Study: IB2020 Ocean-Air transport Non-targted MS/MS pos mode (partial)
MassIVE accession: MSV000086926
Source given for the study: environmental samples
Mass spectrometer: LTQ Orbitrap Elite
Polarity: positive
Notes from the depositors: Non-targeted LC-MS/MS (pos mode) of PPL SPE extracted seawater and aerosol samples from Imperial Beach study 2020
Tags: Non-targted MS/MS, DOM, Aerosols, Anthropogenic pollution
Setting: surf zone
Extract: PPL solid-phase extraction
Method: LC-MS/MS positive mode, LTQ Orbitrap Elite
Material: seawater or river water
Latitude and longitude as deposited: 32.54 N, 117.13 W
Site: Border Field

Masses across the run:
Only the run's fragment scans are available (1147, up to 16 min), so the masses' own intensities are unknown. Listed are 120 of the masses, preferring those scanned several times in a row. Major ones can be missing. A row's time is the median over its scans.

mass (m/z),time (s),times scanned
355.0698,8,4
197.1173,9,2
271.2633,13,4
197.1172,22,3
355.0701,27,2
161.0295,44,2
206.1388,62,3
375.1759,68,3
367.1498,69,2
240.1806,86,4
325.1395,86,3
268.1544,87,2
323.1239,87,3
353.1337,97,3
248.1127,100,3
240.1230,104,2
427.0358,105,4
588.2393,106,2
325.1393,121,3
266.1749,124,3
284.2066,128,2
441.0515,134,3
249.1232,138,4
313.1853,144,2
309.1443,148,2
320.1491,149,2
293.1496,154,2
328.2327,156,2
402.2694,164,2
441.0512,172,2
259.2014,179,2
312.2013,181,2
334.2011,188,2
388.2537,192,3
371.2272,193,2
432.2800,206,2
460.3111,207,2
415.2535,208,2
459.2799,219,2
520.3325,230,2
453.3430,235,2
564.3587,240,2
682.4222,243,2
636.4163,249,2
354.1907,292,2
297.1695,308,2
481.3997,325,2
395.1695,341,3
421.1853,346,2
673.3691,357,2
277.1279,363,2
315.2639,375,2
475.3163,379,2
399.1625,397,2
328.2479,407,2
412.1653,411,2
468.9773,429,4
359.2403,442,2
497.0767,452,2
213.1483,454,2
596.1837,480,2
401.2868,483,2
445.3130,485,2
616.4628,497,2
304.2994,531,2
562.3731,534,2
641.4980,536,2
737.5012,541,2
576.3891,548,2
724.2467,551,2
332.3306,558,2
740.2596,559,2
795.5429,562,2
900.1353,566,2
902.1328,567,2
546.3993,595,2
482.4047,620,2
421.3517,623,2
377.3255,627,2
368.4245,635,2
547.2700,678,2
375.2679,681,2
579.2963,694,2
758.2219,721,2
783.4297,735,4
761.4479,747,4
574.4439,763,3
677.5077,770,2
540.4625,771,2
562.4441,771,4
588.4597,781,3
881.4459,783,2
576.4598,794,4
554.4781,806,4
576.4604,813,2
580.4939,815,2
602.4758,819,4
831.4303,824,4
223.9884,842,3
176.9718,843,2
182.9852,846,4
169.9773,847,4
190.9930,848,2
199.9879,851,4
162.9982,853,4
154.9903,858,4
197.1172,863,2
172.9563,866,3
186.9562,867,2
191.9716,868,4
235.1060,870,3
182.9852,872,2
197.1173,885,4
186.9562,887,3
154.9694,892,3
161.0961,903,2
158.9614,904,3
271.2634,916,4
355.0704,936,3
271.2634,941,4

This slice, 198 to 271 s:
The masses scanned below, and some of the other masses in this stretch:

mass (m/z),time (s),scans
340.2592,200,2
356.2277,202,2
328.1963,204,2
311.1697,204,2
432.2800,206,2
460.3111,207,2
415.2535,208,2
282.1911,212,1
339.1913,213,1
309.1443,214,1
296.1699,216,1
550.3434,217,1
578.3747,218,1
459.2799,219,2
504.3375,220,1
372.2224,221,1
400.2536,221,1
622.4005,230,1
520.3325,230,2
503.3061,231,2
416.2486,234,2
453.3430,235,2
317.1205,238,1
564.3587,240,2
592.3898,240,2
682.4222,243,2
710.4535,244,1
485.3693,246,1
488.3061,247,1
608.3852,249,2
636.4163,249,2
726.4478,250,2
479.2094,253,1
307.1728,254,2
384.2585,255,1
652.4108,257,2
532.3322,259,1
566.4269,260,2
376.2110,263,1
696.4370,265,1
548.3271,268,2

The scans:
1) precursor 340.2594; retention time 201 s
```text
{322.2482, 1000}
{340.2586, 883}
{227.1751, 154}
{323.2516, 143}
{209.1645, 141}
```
Likely O=C1CCCCCNC(=O)CCCCCNC(=O)CCCCCN1 (C18H33N3O3, [M+H]+). (p = 0.75). Likely class: Lactams.
Candidates for C18H33N3O3 [M+H]+, with the chance of each: 75% O=C1CCCCCNC(=O)CCCCCNC(=O)CCCCCN1; 25% something else
Peak assignments: 209.1645 C12H21N2O+; 227.1751 C12H23N2O2+; 322.2482 C18H32N3O2+ (loss of H2O); 340.2586 precursor

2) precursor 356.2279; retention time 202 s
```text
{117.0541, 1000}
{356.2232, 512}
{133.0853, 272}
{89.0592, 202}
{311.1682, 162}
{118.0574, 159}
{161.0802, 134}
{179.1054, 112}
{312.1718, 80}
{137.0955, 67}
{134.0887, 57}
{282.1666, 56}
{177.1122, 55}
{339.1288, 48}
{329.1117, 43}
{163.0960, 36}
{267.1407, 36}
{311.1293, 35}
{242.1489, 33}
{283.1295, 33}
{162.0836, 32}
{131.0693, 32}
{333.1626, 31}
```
Precursor loses C2H7N to 311.1682. Candidate ion formulas, none certain: C15H34NO8+, score 0.52. Assuming C15H34NO8+: assigned ions: 311.1682 C13H27O8+, 179.1054 C11H15O2+, 177.1122 C8H17O4+, 161.0802 C7H13O4+, 137.0955 C9H13O+, 133.0853 C6H13O3+, 117.0541 C5H9O3+, 89.0592 C4H9O2+. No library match.

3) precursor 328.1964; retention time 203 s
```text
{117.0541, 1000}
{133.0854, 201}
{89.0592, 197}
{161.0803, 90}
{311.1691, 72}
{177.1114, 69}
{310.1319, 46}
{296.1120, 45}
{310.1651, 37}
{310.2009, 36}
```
Likely COC(=O)COCCOCCOCCOCCOCCO (C13H26O8, [M+NH4]+). (p = 0.72).
Candidates for C13H26O8 [M+NH4]+, with the chance of each: 72% COC(=O)COCCOCCOCCOCCOCCO; 28% something else
Peak assignments: 89.0592 C4H9O2+; 117.0541 C5H9O3+; 133.0854 C6H13O3+; 161.0803 C7H13O4+; 177.1114 C8H17O4+; 311.1691 C13H27O8+ (loss of NH3)

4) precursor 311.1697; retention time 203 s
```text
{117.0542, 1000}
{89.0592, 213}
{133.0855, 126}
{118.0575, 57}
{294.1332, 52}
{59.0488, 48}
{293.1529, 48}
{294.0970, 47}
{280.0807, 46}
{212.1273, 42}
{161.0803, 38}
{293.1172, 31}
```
Comes out with scan 3, and together they fit one molecule, C13H26O8, as [M+NH4]+ there and [M+H]+ here. Tentatively COC(=O)COCCOCCOCCOCCOCCO (C13H26O8, [M+H]+). (p = 0.61).
Candidates for C13H26O8 [M+H]+, with the chance of each: 61% COC(=O)COCCOCCOCCOCCOCCO; 39% something else
Peak assignments: 59.0488 C3H7O+; 89.0592 C4H9O2+; 117.0542 C5H9O3+; 133.0855 C6H13O3+

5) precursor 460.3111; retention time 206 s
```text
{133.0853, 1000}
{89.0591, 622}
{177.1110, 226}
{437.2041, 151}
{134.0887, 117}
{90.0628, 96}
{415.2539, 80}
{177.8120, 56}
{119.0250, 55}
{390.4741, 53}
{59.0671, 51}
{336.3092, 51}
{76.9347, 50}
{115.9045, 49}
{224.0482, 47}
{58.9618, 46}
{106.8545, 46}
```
Likely formula C20H42O10 ([M+NH4]+, ion C20H46NO10+). A better scan would help confirm this. (p = 0.73).
Candidates for C20H42O10 [M+NH4]+, with the chance of each: 26% OCCOCCOCCOCCOCCCCOCCOCCOCCOCCO; 7% PEG-10EO, CCOCCOCCOCCOCCOCCOCCOCCOCCOCCO; 67% something else
Peak assignments: 89.0591 C4H9O2+; 133.0853 C6H13O3+; 177.1110 C8H17O4+

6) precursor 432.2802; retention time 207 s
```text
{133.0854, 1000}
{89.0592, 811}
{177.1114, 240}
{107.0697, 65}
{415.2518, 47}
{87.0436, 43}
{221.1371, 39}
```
Likely Nonaethylene glycol, OCCOCCOCCOCCOCCOCCOCCOCCOCCO (C18H38O10, [M+NH4]+). (p = 0.88). Likely class: Organooxygen compounds.
Candidates for C18H38O10 [M+NH4]+, with the chance of each: 88% Nonaethylene glycol, OCCOCCOCCOCCOCCOCCOCCOCCOCCO; 12% something else
Peak assignments: 87.0436 C4H7O2+; 89.0592 C4H9O2+; 107.0697 C4H11O3+; 133.0854 C6H13O3+; 177.1114 C8H17O4+; 415.2518 C18H39O10+ (loss of NH3)

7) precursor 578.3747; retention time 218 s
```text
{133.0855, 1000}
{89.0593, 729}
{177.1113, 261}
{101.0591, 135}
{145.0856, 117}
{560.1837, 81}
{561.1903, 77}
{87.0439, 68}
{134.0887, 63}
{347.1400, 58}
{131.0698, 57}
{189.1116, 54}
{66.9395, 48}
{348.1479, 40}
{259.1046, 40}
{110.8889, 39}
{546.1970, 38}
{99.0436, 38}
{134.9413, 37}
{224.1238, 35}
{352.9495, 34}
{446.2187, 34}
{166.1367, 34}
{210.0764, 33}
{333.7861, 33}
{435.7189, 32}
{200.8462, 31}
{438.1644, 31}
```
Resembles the [M+NH4]+ spectrum of undecaethylene glycol (OCCOCCOCCOCCOCCOCCOCCOCCOCCOCCOCCO, m/z 520.3328); the precursor differs by +C3H6O. (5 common, 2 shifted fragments) Formula C25H52O13, [M+NH4]+. Treat the relationship as a lead only.
Peak assignments: 87.0439 C4H7O2+; 89.0593 C4H9O2+; 131.0698 C6H11O3+; 133.0855 C6H13O3+; 145.0856 C7H13O3+; 177.1113 C8H17O4+; 189.1116 C9H17O4+

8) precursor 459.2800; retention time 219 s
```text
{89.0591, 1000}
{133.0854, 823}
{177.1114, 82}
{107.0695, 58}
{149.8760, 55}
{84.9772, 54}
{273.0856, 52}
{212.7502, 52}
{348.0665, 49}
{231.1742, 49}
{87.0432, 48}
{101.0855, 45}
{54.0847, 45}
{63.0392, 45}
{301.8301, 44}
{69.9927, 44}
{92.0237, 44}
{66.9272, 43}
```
Tentatively decaethylene glycol, OCCOCCOCCOCCOCCOCCOCCOCCOCCOCCO (C20H42O11, [M+H]+). (p = 0.68).
Candidates for C20H42O11 [M+H]+, with the chance of each: 68% decaethylene glycol, OCCOCCOCCOCCOCCOCCOCCOCCOCCOCCO; 32% something else
Peak assignments: 87.0432 C4H7O2+; 89.0591 C4H9O2+; 107.0695 C4H11O3+; 133.0854 C6H13O3+; 177.1114 C8H17O4+; 231.1742 C16H23O+

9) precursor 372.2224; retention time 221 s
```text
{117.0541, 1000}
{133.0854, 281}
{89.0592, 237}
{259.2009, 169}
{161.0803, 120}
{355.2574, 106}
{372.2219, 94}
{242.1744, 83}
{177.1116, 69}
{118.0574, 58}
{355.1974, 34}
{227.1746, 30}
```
Likely formula C15H30O9 ([M+NH4]+, ion C15H34NO9+). (p = 0.99). Likely class: Carboxylic acids and derivatives.
Candidates for C15H30O9 [M+NH4]+, with the chance of each: 46% COC(=O)COCCOCCOCCOCCOCCOCCO; 22% O=C(O)CCOCCOCCOCCOCCOCCOCCO; 32% something else
Peak assignments: 89.0592 C4H9O2+; 117.0541 C5H9O3+; 133.0854 C6H13O3+; 161.0803 C7H13O4+; 177.1116 C8H17O4+; 242.1744 C13H24NO3+; 372.2219 precursor

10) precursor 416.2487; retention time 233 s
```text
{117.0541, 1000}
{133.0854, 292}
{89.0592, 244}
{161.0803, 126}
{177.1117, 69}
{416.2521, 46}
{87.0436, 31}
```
Likely COC(=O)COCCOCCOCCOCCOCCOCCOCCO (C17H34O10, [M+NH4]+). (p = 0.70).
Candidates for C17H34O10 [M+NH4]+, with the chance of each: 70% COC(=O)COCCOCCOCCOCCOCCOCCOCCO; 4% O=C(O)CCOCCOCCOCCOCCOCCOCCOCCO; 26% something else
Peak assignments: 89.0592 C4H9O2+; 117.0541 C5H9O3+; 133.0854 C6H13O3+; 161.0803 C7H13O4+; 177.1117 C8H17O4+; 416.2521 precursor

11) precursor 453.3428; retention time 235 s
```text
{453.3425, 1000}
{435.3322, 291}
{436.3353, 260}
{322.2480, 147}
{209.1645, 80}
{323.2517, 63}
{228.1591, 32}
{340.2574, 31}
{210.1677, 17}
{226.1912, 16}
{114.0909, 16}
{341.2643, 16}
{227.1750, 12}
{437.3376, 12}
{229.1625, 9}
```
Tentatively O=C1CCCCCNC(=O)CCCCCNC(=O)CCCCCNC(=O)CCCCCN1 (C24H44N4O4, [M+H]+). (p = 0.65).
Candidates for C24H44N4O4 [M+H]+, with the chance of each: 65% O=C1CCCCCNC(=O)CCCCCNC(=O)CCCCCNC(=O)CCCCCN1; 35% something else
Peak assignments: 114.0909 C6H12NO+; 209.1645 C12H21N2O+; 226.1912 C12H24N3O+; 227.1750 C12H23N2O2+; 228.1591 C12H22NO3+; 322.2480 C18H32N3O2+; 340.2574 C18H34N3O3+; 435.3322 C24H43N4O3+ (loss of H2O); 453.3425 precursor

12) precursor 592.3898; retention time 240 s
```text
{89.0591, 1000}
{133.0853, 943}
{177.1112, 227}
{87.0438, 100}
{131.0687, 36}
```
Likely formula C26H54O13 ([M+NH4]+, ion C26H58NO13+). (p = 0.75). Likely class: Organooxygen compounds.
Candidates for C26H54O13 [M+NH4]+, with the chance of each: 43% CCOCCOCCOCCOCCOCCOCCOCCOCCOCCOCCOCCOCCO; 5% OCCOCCOCCOCCOCCOCCCCOCCOCCOCCOCCOCCOCCO; 52% something else
Peak assignments: 87.0438 C4H7O2+; 89.0591 C4H9O2+; 133.0853 C6H13O3+; 177.1112 C8H17O4+

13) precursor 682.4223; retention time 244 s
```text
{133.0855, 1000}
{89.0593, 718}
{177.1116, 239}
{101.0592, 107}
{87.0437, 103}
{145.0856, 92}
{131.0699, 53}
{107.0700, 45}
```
Likely formula C29H60O16 ([M+NH4]+, ion C29H64NO16+). (p = 0.79).
Candidates for C29H60O16 [M+NH4]+, with the chance of each: 9% OCCOCCOCCOCCOCCOCCOCCOCC(O)COCCOCCOCCOCCOCCOCCO (in silico); 5% COC(O)COCCOCCOCCOCCOCCOCCOCCOCCOCCOCCOCCOCCOCCO; 3% OCCOCCOCCOCCOCCOCCOCC(O)CC(O)COCCOCCOCCOCCOCCOCCO (in silico); 83% something else
Peak assignments: 87.0437 C4H7O2+; 89.0593 C4H9O2+; 101.0592 C5H9O2+; 107.0700 C4H11O3+; 131.0699 C6H11O3+; 133.0855 C6H13O3+; 145.0856 C7H13O3+; 177.1116 C8H17O4+

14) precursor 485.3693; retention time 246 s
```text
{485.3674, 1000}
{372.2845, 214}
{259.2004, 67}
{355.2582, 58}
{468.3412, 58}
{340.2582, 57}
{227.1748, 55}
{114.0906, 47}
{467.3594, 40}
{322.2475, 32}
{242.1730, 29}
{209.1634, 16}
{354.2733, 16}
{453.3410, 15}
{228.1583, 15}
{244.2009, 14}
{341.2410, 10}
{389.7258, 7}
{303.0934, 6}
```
Likely formula C25H48N4O5 ([M+H]+, ion C25H49N4O5+). (p = 0.96).
Candidates for C25H48N4O5 [M+H]+, with the chance of each: 21% COC(=O)CCCCCNC(=O)CCCCCNC(=O)CCCCCNC(=O)CCCCCN (in silico); 79% something else
Peak assignments: 114.0906 C6H12NO+; 209.1634 C12H21N2O+; 227.1748 C12H23N2O2+; 228.1583 C12H22NO3+; 244.2009 C12H26N3O2+; 259.2004 C13H27N2O3+; 322.2475 C18H32N3O2+; 340.2582 C18H34N3O3+; 341.2410 C18H33N2O4+; 354.2733 C19H36N3O3+; 355.2582 C19H35N2O4+; 372.2845 C19H38N3O4+; 453.3410 C24H45N4O4+ (loss of CH4O); 468.3412 C25H46N3O5+ (loss of NH3); 485.3674 precursor

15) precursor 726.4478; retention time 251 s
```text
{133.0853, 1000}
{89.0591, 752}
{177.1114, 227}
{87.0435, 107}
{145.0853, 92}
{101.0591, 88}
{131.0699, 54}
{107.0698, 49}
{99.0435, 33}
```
Likely formula C31H64O17 ([M+NH4]+, ion C31H68NO17+). (p = 0.81).
Candidates for C31H64O17 [M+NH4]+, with the chance of each: 7% OCCOCCOCCOCCOCCOCCOCCOCC(O)COCCOCCOCCOCCOCCOCCOCCO (in silico); 3% OCCOCCOCCOCCOCCOCCOCCOCCOCC(O)COCCOCCOCCOCCOCCOCCO (in silico); 90% something else
Peak assignments: 87.0435 C4H7O2+; 89.0591 C4H9O2+; 101.0591 C5H9O2+; 107.0698 C4H11O3+; 131.0699 C6H11O3+; 133.0853 C6H13O3+; 145.0853 C7H13O3+; 177.1114 C8H17O4+

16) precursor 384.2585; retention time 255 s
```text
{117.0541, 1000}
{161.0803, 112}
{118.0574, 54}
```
Likely formula C17H34O8 ([M+NH4]+, ion C17H38NO8+). (p = 0.99).
Peak assignments: 117.0541 C5H9O3+; 161.0803 C7H13O4+

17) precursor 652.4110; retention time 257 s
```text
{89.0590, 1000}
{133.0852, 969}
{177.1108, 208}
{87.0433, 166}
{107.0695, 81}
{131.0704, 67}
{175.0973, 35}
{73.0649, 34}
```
Likely HO-PEG14-OH, OCCOCCOCCOCCOCCOCCOCCOCCOCCOCCOCCOCCOCCOCCO (C28H58O15, [M+NH4]+). (p = 0.85).
Candidates for C28H58O15 [M+NH4]+, with the chance of each: 85% HO-PEG14-OH, OCCOCCOCCOCCOCCOCCOCCOCCOCCOCCOCCOCCOCCOCCO; 15% something else
Peak assignments: 87.0433 C4H7O2+; 89.0590 C4H9O2+; 107.0695 C4H11O3+; 131.0704 C6H11O3+; 133.0852 C6H13O3+; 177.1108 C8H17O4+

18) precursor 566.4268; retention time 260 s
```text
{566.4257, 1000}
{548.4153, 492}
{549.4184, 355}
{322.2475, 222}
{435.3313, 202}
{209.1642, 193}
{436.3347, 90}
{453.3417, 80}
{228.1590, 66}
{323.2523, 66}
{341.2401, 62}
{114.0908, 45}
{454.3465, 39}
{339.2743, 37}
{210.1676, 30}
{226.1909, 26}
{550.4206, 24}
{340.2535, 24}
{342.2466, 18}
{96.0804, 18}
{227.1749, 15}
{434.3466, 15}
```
Likely formula C30H55N5O5 ([M+H]+, ion C30H56N5O5+). (p = 0.85).
Candidates for C30H55N5O5 [M+H]+, with the chance of each: 45% O=C1CCCCCNC(=O)CCCCCNC(=O)CCCCCNC(=O)CCCCCNC(=O)CCCCCN1; 55% something else
Peak assignments: 114.0908 C6H12NO+; 209.1642 C12H21N2O+; 226.1909 C12H24N3O+; 228.1590 C12H22NO3+; 322.2475 C18H32N3O2+; 339.2743 C18H35N4O2+; 340.2535 C13H34N5O5+; 341.2401 C16H31N5O3+•; 435.3313 C24H43N4O3+; 453.3417 C24H45N4O4+; 548.4153 C30H54N5O4+ (loss of H2O); 566.4257 precursor

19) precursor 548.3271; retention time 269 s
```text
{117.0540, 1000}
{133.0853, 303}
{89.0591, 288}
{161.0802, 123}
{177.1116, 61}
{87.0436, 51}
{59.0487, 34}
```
Likely COC(=O)COCCOCCOCCOCCOCCOCCOCCOCCOCCOCCO (C23H46O13, [M+NH4]+). (p = 0.73).
Candidates for C23H46O13 [M+NH4]+, with the chance of each: 73% COC(=O)COCCOCCOCCOCCOCCOCCOCCOCCOCCOCCO; 4% O=C(O)CCOCCOCCOCCOCCOCCOCCOCCOCCOCCOCCO; 23% something else
Peak assignments: 87.0436 C4H7O2+; 89.0591 C4H9O2+; 117.0540 C5H9O3+; 133.0853 C6H13O3+; 161.0802 C7H13O4+; 177.1116 C8H17O4+

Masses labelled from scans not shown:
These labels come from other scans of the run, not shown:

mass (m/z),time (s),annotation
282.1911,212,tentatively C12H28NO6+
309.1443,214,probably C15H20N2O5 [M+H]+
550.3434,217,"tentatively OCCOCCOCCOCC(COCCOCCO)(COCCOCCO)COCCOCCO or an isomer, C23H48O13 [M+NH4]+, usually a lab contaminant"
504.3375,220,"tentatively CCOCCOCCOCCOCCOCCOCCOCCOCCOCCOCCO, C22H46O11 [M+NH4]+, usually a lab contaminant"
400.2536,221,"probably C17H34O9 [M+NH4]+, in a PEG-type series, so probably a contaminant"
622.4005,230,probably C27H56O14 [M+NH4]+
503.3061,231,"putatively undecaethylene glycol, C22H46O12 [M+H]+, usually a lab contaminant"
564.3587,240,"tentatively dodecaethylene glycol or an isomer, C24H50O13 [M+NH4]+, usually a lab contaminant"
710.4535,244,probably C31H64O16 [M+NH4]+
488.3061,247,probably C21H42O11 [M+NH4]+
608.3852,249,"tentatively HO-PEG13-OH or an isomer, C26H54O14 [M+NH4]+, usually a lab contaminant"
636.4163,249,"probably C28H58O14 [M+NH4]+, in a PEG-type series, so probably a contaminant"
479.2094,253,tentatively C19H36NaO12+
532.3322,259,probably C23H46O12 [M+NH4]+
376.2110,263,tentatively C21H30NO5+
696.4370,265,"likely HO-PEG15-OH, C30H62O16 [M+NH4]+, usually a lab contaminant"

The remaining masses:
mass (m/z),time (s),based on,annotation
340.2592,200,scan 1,"likely O=C1CCCCCNC(=O)CCCCCNC(=O)CCCCCN1, C18H33N3O3 [M+H]+, usually a lab contaminant"
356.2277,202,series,"probably a PEG-type polymer or detergent, in a series 44.026 Da apart in neutral mass"
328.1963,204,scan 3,"likely COC(=O)COCCOCCOCCOCCOCCO, C13H26O8 [M+NH4]+, usually a lab contaminant"
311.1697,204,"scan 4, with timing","probably [M+H]+ of the molecule that gives 328.1963 (likely COC(=O)COCCOCCOCCOCCOCCO), usually a lab contaminant"
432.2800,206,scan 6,"likely Nonaethylene glycol, C18H38O10 [M+NH4]+, usually a lab contaminant"
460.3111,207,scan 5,"probably C20H42O10 [M+NH4]+, in a PEG-type series, so probably a contaminant"
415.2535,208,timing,"probably [M+H]+ of the molecule that gives 432.2800 (likely Nonaethylene glycol), usually a lab contaminant"
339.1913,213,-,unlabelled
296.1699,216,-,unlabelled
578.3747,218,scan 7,probably C25H52O13 [M+NH4]+
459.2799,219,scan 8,"tentatively decaethylene glycol, C20H42O11 [M+H]+, usually a lab contaminant"
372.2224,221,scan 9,"probably C15H30O9 [M+NH4]+, in a PEG-type series, so probably a contaminant"
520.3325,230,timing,"probably [M+NH4]+ of the molecule that gives 503.3061 (putatively undecaethylene glycol), usually a lab contaminant"
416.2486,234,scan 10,"likely COC(=O)COCCOCCOCCOCCOCCOCCOCCO, C17H34O10 [M+NH4]+, usually a lab contaminant"
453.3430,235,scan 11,"tentatively O=C1CCCCCNC(=O)CCCCCNC(=O)CCCCCNC(=O)CCCCCN1, C24H44N4O4 [M+H]+, usually a lab contaminant"
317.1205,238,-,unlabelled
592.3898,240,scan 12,"probably C26H54O13 [M+NH4]+, in a PEG-type series, so probably a contaminant"
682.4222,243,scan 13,probably C29H60O16 [M+NH4]+
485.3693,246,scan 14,probably C25H48N4O5 [M+H]+
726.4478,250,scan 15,probably C31H64O17 [M+NH4]+
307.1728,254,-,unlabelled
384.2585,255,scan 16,probably C17H34O8 [M+NH4]+
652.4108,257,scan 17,"likely HO-PEG14-OH, C28H58O15 [M+NH4]+, usually a lab contaminant"
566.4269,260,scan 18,probably C30H55N5O5 [M+H]+
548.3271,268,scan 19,"likely COC(=O)COCCOCCOCCOCCOCCOCCOCCOCCOCCOCCO, C23H46O13 [M+NH4]+, usually a lab contaminant"

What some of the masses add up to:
- At 204 s, 2 masses probably come from one molecule, likely COC(=O)COCCOCCOCCOCCOCCO (C13H26O8), usually a lab contaminant: 328.1963 [M+NH4]+ and 311.1697 [M+H]+.
- At 206 s, 2 masses probably come from one molecule, likely Nonaethylene glycol (C18H38O10), usually a lab contaminant: 432.2800 [M+NH4]+ and 415.2535 [M+H]+.
- At 231 s, 2 masses probably come from one molecule, putatively undecaethylene glycol (C22H46O12), usually a lab contaminant: 503.3061 [M+H]+ and 520.3325 [M+NH4]+.